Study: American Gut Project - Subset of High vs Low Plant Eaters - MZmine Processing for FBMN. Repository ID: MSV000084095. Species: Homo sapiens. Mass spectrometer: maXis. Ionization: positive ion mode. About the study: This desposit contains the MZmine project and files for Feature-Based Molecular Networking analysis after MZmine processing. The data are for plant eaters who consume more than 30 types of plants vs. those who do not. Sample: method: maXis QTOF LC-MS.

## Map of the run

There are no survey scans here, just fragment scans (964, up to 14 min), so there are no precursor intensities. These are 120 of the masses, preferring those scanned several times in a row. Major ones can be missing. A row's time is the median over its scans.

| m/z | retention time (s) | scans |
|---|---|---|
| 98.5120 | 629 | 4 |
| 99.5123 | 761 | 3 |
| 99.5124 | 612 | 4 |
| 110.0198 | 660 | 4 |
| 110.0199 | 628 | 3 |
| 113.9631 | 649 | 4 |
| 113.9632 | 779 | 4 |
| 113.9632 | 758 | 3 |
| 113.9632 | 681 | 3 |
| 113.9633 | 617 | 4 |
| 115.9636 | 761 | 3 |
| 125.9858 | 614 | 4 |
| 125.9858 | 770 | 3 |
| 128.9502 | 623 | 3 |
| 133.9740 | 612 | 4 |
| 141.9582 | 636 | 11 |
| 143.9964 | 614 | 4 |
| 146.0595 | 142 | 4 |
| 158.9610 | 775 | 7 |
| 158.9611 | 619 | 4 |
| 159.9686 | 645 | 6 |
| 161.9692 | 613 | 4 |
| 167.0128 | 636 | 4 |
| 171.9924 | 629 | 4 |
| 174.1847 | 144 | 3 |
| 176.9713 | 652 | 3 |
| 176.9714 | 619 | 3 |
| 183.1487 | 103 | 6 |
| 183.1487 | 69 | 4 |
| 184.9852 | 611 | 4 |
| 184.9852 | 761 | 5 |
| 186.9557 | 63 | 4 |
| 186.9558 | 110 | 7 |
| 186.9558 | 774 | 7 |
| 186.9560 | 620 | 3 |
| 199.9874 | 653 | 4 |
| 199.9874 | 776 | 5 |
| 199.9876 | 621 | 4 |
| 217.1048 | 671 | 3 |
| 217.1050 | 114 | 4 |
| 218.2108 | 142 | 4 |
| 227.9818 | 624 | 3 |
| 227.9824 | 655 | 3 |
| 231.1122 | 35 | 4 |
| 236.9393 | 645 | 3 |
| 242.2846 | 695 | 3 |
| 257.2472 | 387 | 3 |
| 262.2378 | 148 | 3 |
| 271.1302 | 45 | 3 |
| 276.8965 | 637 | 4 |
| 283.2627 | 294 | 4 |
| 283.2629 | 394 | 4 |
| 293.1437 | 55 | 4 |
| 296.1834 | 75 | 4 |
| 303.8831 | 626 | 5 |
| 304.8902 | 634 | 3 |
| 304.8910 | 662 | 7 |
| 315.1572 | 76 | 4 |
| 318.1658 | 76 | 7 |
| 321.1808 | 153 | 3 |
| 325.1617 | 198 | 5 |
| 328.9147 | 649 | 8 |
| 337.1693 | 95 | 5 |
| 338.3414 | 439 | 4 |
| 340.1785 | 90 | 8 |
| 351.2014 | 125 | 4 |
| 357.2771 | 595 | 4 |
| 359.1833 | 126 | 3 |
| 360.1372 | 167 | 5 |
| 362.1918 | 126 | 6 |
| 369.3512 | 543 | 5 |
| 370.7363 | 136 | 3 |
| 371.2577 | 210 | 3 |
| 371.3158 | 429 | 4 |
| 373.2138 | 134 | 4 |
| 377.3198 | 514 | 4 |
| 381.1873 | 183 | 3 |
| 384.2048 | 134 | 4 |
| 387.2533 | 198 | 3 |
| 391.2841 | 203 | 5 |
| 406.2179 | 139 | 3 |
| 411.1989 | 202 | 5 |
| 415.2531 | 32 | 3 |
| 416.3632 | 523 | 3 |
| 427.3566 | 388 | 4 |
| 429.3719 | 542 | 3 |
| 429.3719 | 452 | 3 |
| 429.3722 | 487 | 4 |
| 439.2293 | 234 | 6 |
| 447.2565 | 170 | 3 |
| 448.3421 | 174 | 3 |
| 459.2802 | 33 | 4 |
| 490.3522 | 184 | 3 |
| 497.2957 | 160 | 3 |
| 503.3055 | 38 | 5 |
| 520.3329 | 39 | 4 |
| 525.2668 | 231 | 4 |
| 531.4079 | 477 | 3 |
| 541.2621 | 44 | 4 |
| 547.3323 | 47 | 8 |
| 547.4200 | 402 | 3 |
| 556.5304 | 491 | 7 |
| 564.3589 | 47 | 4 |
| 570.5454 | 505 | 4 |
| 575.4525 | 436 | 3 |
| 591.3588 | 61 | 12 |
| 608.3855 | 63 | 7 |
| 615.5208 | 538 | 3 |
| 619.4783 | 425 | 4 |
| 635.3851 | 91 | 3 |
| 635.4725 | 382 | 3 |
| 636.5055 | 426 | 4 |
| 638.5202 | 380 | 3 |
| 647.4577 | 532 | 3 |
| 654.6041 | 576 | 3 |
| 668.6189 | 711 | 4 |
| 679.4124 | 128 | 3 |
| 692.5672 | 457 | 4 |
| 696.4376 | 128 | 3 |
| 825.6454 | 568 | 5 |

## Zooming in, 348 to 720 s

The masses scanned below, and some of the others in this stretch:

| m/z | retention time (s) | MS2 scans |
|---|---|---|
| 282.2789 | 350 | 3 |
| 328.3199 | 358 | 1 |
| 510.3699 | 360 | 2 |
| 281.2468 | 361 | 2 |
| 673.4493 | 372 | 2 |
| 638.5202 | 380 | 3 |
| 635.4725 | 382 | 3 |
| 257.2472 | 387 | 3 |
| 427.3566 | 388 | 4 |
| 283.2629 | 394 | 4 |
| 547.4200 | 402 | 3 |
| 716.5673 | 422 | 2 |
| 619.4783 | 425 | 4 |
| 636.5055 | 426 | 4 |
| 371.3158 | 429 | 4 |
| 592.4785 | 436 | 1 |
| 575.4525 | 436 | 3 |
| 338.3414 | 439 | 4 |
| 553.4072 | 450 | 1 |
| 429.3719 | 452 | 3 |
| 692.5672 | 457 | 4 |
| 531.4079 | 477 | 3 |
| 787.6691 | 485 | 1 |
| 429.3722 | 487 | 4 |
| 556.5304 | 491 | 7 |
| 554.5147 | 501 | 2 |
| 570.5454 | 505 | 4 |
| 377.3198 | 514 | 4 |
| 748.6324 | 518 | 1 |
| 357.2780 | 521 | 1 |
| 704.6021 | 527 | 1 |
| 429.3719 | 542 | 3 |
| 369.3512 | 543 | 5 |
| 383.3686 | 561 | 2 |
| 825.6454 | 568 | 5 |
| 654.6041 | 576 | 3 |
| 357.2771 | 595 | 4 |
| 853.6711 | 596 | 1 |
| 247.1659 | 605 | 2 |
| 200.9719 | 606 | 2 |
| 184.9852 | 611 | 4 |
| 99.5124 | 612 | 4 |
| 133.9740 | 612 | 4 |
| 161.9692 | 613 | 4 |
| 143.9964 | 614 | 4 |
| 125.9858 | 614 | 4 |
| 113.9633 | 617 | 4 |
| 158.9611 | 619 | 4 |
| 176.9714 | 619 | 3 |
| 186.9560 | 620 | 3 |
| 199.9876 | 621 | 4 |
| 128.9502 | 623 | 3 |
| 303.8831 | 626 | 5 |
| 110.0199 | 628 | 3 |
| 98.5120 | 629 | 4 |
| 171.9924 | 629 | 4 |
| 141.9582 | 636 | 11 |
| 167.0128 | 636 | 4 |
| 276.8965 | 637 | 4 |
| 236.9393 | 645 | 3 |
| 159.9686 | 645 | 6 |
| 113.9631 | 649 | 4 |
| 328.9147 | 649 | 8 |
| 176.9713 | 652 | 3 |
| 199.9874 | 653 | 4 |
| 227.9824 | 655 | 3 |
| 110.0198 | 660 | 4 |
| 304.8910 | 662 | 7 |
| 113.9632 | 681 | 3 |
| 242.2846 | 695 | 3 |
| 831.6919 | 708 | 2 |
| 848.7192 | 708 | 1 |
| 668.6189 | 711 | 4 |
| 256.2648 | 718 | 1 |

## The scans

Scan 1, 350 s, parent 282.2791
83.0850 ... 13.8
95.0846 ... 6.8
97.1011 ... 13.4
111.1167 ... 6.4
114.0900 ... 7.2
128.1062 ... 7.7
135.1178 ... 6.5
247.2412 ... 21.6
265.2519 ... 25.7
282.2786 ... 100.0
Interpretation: Tentatively the lipid FA 18:1 amide (C18H35NO, [M+H]+). Estimated probability 0.54.
Peak formulas, by exact mass:
83.0850 = C6H11+
95.0846 = C7H11+
97.1011 = C7H13+
111.1167 = C8H15+
114.0900 = C6H12NO+
128.1062 = C7H14NO+
247.2412 = C18H31+ (loss of H2O + NH3)
265.2519 = C18H33O+ (loss of NH3)
282.2786 = C18H36NO+ (precursor)

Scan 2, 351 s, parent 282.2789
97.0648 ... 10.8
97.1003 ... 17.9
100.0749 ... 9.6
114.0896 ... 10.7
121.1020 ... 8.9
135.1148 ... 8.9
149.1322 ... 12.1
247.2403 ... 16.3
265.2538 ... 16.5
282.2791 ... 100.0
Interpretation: Tentatively the lipid FA 18:1 amide (C18H35NO, [M+H]+). Estimated probability 0.56.
Peak formulas, by exact mass:
97.0648 = C6H9O+
97.1003 = C7H13+
100.0749 = C5H10NO+
149.1322 = C11H17+
247.2403 = C18H31+ (loss of H2O + NH3)
282.2791 = C18H36NO+ (precursor)

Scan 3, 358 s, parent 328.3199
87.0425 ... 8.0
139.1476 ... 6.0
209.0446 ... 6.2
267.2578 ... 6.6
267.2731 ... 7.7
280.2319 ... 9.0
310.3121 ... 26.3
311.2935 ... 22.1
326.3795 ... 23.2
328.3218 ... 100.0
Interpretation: Composition C20H42NO2+; not identified further.

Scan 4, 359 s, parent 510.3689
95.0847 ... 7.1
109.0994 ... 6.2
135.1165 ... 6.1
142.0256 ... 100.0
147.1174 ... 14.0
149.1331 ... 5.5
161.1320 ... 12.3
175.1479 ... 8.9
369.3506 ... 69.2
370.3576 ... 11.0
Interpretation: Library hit: CC(C)CCCC(C)C1CCC2C3CC=C4CC(OP(=O)(O)OCCN)CCC4(C)C3CCC12C; C29H52NO4P; [M+H]+. No standard was run, so an isomer is possible.
Peak formulas, by exact mass:
95.0847 = C7H11+
135.1165 = C10H15+
142.0256 = C2H9NO4P+
161.1320 = C12H17+
175.1479 = C13H19+
369.3506 = C27H45+ (piece *C1CCC2(C)C(=CCC3C2CCC2(C)C(C(C)CCCC(C)C)CCC32)C1)

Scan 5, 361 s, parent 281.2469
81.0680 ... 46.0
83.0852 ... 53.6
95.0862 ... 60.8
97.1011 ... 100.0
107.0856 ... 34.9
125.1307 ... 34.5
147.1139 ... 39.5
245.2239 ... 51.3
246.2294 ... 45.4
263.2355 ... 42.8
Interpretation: Composition C18H33O2+; not identified further. This scan alone may not settle the call.

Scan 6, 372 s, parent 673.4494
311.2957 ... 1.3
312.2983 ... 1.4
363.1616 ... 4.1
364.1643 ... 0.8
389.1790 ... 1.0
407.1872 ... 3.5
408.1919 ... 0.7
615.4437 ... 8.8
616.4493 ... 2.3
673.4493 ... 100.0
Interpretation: [M+Na]+ of C34H66O11; probably CCCCCCCCCCCCCCCCCC(=O)OCCOCCOCCOCCOCCOCCOCCOCC(=O)O or a near isomer. Estimated probability 0.74.
Peak formulas, by exact mass:
389.1790 = C16H30NaO9+
673.4493 = C34H66NaO11+ (precursor)

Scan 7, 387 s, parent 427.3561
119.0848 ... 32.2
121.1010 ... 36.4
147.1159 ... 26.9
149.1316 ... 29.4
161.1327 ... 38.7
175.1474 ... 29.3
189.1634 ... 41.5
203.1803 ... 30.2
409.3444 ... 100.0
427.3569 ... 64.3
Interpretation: Composition C29H47O2+; not identified further. Estimated probability 1.00.
Peak formulas, by exact mass:
119.0848 = C9H11+
121.1010 = C9H13+
147.1159 = C11H15+
149.1316 = C11H17+
161.1327 = C12H17+
175.1474 = C13H19+
189.1634 = C14H21+
409.3444 = C29H45O+ (loss of H2O)
427.3569 = C29H47O2+ (precursor)

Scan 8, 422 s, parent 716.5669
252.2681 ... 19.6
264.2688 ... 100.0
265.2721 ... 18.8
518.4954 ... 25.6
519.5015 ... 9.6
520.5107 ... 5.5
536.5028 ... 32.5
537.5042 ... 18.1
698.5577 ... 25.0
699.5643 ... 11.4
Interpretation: C40H78NO9+; most likely C40H77NO9 as [M+H]+. No structure assigned. Estimated probability 0.99. Likely class: Sphingolipids.
Peak formulas, by exact mass:
252.2681 = C17H34N+
264.2688 = C18H34N+
536.5028 = C34H66NO3+
537.5042 = C38H65O+
698.5577 = C40H76NO8+ (loss of H2O)

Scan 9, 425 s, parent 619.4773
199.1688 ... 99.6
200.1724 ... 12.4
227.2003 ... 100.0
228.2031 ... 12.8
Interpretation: Composition C34H67O9+; not identified further. This ion alone may not settle the call. Estimated probability 0.92.
Peak formulas, by exact mass:
199.1688 = C12H23O2+
227.2003 = C14H27O2+

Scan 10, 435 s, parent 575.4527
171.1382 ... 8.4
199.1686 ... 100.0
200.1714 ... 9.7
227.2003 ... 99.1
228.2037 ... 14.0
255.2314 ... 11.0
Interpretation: [M+H]+ of C32H62O8; probably CCCCCCCCCCCC(=O)OCCOCCOCCOCCOCCOC(=O)CCCCCCCCC or a near isomer. Estimated probability 0.71. Likely class: Glycerolipids.
Peak formulas, by exact mass:
171.1382 = C10H19O2+
199.1686 = C12H23O2+
227.2003 = C14H27O2+
255.2314 = C16H31O2+

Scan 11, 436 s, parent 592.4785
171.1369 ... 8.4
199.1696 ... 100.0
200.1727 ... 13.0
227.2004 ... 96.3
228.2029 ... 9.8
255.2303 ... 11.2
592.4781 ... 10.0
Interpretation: Elutes with scan 10, and together they fit one molecule, C32H62O8, as [M+H]+ there and [M+NH4]+ here. That would make the ion C32H66NO8+.
Peak formulas, by exact mass:
171.1369 = C10H19O2+
199.1696 = C12H23O2+
227.2004 = C14H27O2+
255.2303 = C16H31O2+
592.4781 = C32H66NO8+ (precursor)

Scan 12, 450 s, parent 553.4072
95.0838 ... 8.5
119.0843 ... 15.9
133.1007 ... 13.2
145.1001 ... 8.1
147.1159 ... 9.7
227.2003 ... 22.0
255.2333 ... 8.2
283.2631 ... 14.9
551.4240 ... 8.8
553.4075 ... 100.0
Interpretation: Low-mass fragments fit 147.1159 C11H15+, 145.1001 C11H13+, 133.1007 C10H13+.

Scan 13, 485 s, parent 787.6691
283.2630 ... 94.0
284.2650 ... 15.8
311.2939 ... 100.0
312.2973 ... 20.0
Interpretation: Tentatively CCCCCCCCCCCCCCCCCC(=O)OCCOCCOCCOCCOCCOCCOC(=O)CCCCCCCCCCCCCCC or a related isomer (C46H90O9, [M+H]+). Estimated probability 0.65.
Peak formulas, by exact mass:
283.2630 = C18H35O2+
311.2939 = C20H39O2+

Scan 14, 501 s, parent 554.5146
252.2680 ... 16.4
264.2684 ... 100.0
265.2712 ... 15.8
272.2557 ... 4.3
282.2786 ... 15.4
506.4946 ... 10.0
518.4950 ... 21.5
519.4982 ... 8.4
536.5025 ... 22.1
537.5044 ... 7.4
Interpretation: C34H68NO4+; most likely C34H67NO4 as [M+H]+. No structure assigned. Estimated probability 0.98. Likely class: Organooxygen compounds.
Peak formulas, by exact mass:
252.2680 = C17H34N+
264.2684 = C18H34N+
272.2557 = C16H34NO2+
282.2786 = C18H36NO+
506.4946 = C33H64NO2+ (loss of CH4O2)
536.5025 = C34H66NO3+ (loss of H2O)

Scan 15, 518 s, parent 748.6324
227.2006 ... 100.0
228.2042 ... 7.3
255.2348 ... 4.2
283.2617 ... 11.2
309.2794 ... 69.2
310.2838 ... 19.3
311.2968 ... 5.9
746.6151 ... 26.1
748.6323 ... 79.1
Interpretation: Tentatively CCCCCCCCCCCCCCCCCC(=O)OCCOCCOCCOCCOCCOCCOC(=O)CCCCCCCCCCC or a related isomer (C42H82O9, [M+NH4]+). Estimated probability 0.63.
Peak formulas, by exact mass:
227.2006 = C14H27O2+
283.2617 = C18H35O2+
309.2794 = C20H37O2+
748.6323 = C42H86NO9+ (precursor)

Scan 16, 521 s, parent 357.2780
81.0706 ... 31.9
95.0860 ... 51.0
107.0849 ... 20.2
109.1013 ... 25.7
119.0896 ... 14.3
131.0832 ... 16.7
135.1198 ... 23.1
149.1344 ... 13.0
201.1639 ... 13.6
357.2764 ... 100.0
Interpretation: Composition C24H37O2+; not identified further. Estimated probability 1.00.
Peak formulas, by exact mass:
81.0706 = C6H9+
95.0860 = C7H11+
107.0849 = C8H11+
109.1013 = C8H13+
201.1639 = C15H21+
357.2764 = C24H37O2+ (precursor)

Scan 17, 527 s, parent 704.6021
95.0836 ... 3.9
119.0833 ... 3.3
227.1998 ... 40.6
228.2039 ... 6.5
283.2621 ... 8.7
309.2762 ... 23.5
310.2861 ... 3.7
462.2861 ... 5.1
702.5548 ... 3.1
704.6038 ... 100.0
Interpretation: Tentative composition C40H82NO8+. Estimated probability 0.55.
Peak formulas, by exact mass:
227.1998 = C14H27O2+
283.2621 = C18H35O2+
309.2762 = C20H37O2+
704.6038 = C40H82NO8+ (precursor)

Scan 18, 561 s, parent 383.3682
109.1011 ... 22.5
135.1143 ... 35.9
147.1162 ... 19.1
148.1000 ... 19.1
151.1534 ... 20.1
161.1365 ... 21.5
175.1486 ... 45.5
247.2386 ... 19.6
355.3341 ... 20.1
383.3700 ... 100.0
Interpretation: Low-mass fragments fit 147.1162 C11H15+, 109.1011 C8H13+.

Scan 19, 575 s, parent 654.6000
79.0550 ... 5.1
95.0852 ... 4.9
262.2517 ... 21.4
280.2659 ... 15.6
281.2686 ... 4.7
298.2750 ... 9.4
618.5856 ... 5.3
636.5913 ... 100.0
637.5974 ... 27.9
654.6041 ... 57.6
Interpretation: C40H80NO5+; most likely C40H79NO5 as [M+H]+. No structure assigned. Estimated probability 0.95. Likely class: Sphingolipids.
Peak formulas, by exact mass:
79.0550 = C6H7+
95.0852 = C7H11+
262.2517 = C18H32N+
298.2750 = C18H36NO2+
636.5913 = C40H78NO4+ (loss of H2O)
654.6041 = C40H80NO5+ (precursor)

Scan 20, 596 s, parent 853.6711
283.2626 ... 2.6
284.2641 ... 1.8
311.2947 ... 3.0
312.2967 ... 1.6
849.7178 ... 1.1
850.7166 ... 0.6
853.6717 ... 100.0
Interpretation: Tentatively CCCCCCCCCCCCCCCCCC(=O)OCCOCCOCCOCCOCCOCCOCCOC(=O)CCCCCCCCCCCCCCC or a related isomer (C48H94O10, [M+Na]+). This ion alone may not settle the call. Estimated probability 0.68.
Peak formulas, by exact mass:
283.2626 = C18H35O2+
311.2947 = C20H39O2+
853.6717 = C48H94NaO10+ (precursor)

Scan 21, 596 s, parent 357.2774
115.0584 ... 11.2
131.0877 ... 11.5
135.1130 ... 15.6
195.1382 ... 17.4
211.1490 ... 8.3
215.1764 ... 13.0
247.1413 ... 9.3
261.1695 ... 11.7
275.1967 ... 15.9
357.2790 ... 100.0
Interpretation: Tentative composition C24H37O2+. This scan alone may not settle the call.

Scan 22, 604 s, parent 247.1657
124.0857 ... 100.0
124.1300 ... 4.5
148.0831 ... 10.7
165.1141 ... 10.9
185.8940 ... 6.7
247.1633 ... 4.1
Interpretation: Tentative composition C12H19N6+. This scan alone may not settle the call. Estimated probability 0.90.
Peak formulas, by exact mass:
124.0857 = C6H10N3+
247.1633 = C12H19N6+ (precursor)

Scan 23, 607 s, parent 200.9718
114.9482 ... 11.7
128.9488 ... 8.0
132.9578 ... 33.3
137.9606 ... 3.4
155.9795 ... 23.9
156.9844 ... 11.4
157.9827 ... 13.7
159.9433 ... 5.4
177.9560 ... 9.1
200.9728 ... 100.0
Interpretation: Reads as inorganic or metal-containing ion. Estimated probability 0.80.

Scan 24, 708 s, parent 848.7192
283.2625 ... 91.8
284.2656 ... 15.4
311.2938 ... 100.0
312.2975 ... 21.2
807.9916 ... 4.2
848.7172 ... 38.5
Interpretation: Tentatively CCCCCCCCCCCCCCCCCC(=O)OCCOCCOCCOCCOCCOCCOCCOC(=O)CCCCCCCCCCCCCCC or a related isomer (C48H94O10, [M+NH4]+). Estimated probability 0.57. Likely class: Glycerolipids.
Peak formulas, by exact mass:
283.2625 = C18H35O2+
311.2938 = C20H39O2+
848.7172 = C48H98NO10+ (precursor)

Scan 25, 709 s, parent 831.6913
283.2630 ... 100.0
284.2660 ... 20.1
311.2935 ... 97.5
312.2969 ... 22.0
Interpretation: Comes out with scan 24, and the two masses fit one molecule, C48H94O10, as [M+NH4]+ there and [M+H]+ here. The ion is then C48H95O10+.
Peak formulas, by exact mass:
283.2630 = C18H35O2+
311.2935 = C20H39O2+

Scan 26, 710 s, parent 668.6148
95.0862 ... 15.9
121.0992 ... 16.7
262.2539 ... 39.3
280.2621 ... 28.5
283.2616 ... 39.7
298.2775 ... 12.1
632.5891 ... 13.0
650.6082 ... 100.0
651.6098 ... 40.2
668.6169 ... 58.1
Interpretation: Tentatively the lipid Cer 41:1;O4 (C41H81NO5, [M+H]+). This scan alone may not settle the call. Estimated probability 0.54.
Peak formulas, by exact mass:
95.0862 = C7H11+
280.2621 = C18H34NO+
283.2616 = C18H35O2+
650.6082 = C41H80NO4+ (loss of H2O)
668.6169 = C41H82NO5+ (precursor)

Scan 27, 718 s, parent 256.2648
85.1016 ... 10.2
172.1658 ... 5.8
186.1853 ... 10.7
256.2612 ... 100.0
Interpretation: Tentative composition C16H34NO+. This scan alone may not settle the call. Estimated probability 0.78.
Chance of each structure for C16H33NO [M+H]+:
N-(3-methylbutyl)undecanamide, CCCCCCCCCCC(=O)NCCC(C)C, p=0.28
amylamine-C11:0, CCCCCCCCCCC(=O)NCCCCC, p=0.03
none of these, p=0.69
Peak formulas, by exact mass:
85.1016 = C6H13+
186.1853 = C11H24NO+ (loss of C5H10)
256.2612 = C16H34NO+ (precursor)

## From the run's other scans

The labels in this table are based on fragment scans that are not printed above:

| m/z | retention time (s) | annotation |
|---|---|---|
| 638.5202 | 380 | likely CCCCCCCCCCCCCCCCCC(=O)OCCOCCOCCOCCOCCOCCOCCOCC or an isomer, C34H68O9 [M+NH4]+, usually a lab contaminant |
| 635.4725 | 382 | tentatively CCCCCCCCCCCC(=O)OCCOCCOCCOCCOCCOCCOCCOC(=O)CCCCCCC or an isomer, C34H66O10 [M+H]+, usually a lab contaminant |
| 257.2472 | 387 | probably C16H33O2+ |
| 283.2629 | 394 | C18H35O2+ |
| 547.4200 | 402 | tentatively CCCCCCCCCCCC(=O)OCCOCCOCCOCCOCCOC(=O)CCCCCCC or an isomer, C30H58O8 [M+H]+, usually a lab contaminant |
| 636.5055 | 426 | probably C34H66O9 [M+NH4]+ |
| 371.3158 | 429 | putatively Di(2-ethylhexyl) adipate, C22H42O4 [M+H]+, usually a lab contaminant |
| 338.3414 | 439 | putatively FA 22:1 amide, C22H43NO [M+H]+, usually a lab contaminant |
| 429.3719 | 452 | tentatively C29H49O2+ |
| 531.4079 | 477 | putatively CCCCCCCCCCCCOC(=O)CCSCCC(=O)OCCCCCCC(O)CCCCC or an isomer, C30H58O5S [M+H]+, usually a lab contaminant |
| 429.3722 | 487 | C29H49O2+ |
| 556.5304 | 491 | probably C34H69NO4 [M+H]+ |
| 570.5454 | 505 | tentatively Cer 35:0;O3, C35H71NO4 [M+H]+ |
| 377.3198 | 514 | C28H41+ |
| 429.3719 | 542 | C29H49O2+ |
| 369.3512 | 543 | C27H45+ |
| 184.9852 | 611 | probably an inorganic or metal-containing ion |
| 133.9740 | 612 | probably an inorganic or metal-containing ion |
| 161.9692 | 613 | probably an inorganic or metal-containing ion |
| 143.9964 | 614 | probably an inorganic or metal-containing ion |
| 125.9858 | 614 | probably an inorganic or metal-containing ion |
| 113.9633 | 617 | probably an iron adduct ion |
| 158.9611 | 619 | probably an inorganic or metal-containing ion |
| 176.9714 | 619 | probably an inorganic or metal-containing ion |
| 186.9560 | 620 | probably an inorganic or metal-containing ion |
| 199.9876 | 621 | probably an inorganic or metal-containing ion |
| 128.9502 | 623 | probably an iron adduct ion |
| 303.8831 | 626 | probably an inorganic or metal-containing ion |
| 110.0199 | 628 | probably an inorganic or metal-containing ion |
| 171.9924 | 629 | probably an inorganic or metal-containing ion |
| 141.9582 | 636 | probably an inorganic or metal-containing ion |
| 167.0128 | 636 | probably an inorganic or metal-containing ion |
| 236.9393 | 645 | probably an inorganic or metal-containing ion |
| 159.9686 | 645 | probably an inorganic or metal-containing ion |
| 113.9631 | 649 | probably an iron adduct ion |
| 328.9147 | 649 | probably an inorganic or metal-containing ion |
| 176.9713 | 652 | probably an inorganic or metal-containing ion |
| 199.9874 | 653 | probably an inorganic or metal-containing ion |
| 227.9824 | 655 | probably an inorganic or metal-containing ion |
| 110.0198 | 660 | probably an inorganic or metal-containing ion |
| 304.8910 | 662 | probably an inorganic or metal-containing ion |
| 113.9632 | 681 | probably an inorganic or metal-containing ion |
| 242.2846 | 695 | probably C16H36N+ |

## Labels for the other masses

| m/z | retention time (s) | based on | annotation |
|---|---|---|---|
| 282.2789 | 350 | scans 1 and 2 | tentatively FA 18:1 amide, C18H35NO [M+H]+, usually a lab contaminant |
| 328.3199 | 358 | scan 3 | probably C20H42NO2+ |
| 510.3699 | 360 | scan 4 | putatively CC(C)CCCC(C)C1CCC2C3CC=C4CC(OP(=O)(O)OCCN)CCC4(C)C3CCC12C, C29H52NO4P [M+H]+ |
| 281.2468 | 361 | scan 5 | probably C18H33O2+ |
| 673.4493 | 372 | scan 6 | likely CCCCCCCCCCCCCCCCCC(=O)OCCOCCOCCOCCOCCOCCOCCOCC(=O)O or an isomer, C34H66O11 [M+Na]+, usually a lab contaminant |
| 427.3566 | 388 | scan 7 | C29H47O2+ |
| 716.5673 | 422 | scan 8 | probably C40H77NO9 [M+H]+ |
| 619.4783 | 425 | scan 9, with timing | probably [M+H]+ of the molecule that gives 636.5055 (C34H66O9) |
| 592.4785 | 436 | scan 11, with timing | probably [M+NH4]+ of the molecule that gives 575.4525 (C32H62O8), usually a lab contaminant |
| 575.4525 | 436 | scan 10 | likely CCCCCCCCCCCC(=O)OCCOCCOCCOCCOCCOC(=O)CCCCCCCCC or an isomer, C32H62O8 [M+H]+, usually a lab contaminant |
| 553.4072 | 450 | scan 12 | unknown |
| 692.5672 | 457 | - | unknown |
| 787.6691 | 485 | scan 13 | tentatively CCCCCCCCCCCCCCCCCC(=O)OCCOCCOCCOCCOCCOCCOC(=O)CCCCCCCCCCCCCCC or an isomer, C46H90O9 [M+H]+, usually a lab contaminant |
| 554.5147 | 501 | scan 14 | probably C34H67NO4 [M+H]+ |
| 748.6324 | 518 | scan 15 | tentatively CCCCCCCCCCCCCCCCCC(=O)OCCOCCOCCOCCOCCOCCOC(=O)CCCCCCCCCCC or an isomer, C42H82O9 [M+NH4]+, usually a lab contaminant |
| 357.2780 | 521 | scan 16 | C24H37O2+ |
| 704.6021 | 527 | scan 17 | tentatively C40H82NO8+ |
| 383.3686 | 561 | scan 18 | unknown |
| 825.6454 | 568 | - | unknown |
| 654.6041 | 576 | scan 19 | probably C40H79NO5 [M+H]+ |
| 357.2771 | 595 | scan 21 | tentatively C24H37O2+ |
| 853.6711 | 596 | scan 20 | tentatively CCCCCCCCCCCCCCCCCC(=O)OCCOCCOCCOCCOCCOCCOCCOC(=O)CCCCCCCCCCCCCCC or an isomer, C48H94O10 [M+Na]+, usually a lab contaminant |
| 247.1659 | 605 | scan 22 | tentatively C12H19N6+ |
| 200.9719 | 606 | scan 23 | probably an inorganic or metal-containing ion |
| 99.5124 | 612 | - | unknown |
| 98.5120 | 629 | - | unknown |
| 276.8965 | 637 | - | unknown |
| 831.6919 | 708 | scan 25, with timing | probably [M+H]+ of the molecule that gives 848.7192 (C48H94O10), usually a lab contaminant |
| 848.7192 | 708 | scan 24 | tentatively CCCCCCCCCCCCCCCCCC(=O)OCCOCCOCCOCCOCCOCCOCCOC(=O)CCCCCCCCCCCCCCC or an isomer, C48H94O10 [M+NH4]+, usually a lab contaminant |
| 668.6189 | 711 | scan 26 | tentatively Cer 41:1;O4, C41H81NO5 [M+H]+ |
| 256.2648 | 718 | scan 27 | tentatively C16H34NO+ |

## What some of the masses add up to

- At 426 s, 2 masses probably come from one molecule, C34H66O9: 636.5055 [M+NH4]+ and 619.4783 [M+H]+.
- At 436 s, 2 masses probably come from one molecule, likely CCCCCCCCCCCC(=O)OCCOCCOCCOCCOCCOC(=O)CCCCCCCCC or an isomer (C32H62O8), usually a lab contaminant: 575.4525 [M+H]+ and 592.4785 [M+NH4]+.
- At 708 s, 2 masses probably come from one molecule, tentatively CCCCCCCCCCCCCCCCCC(=O)OCCOCCOCCOCCOCCOCCOCCOC(=O)CCCCCCCCCCCCCCC or an isomer (C48H94O10), usually a lab contaminant: 848.7192 [M+NH4]+ and 831.6919 [M+H]+.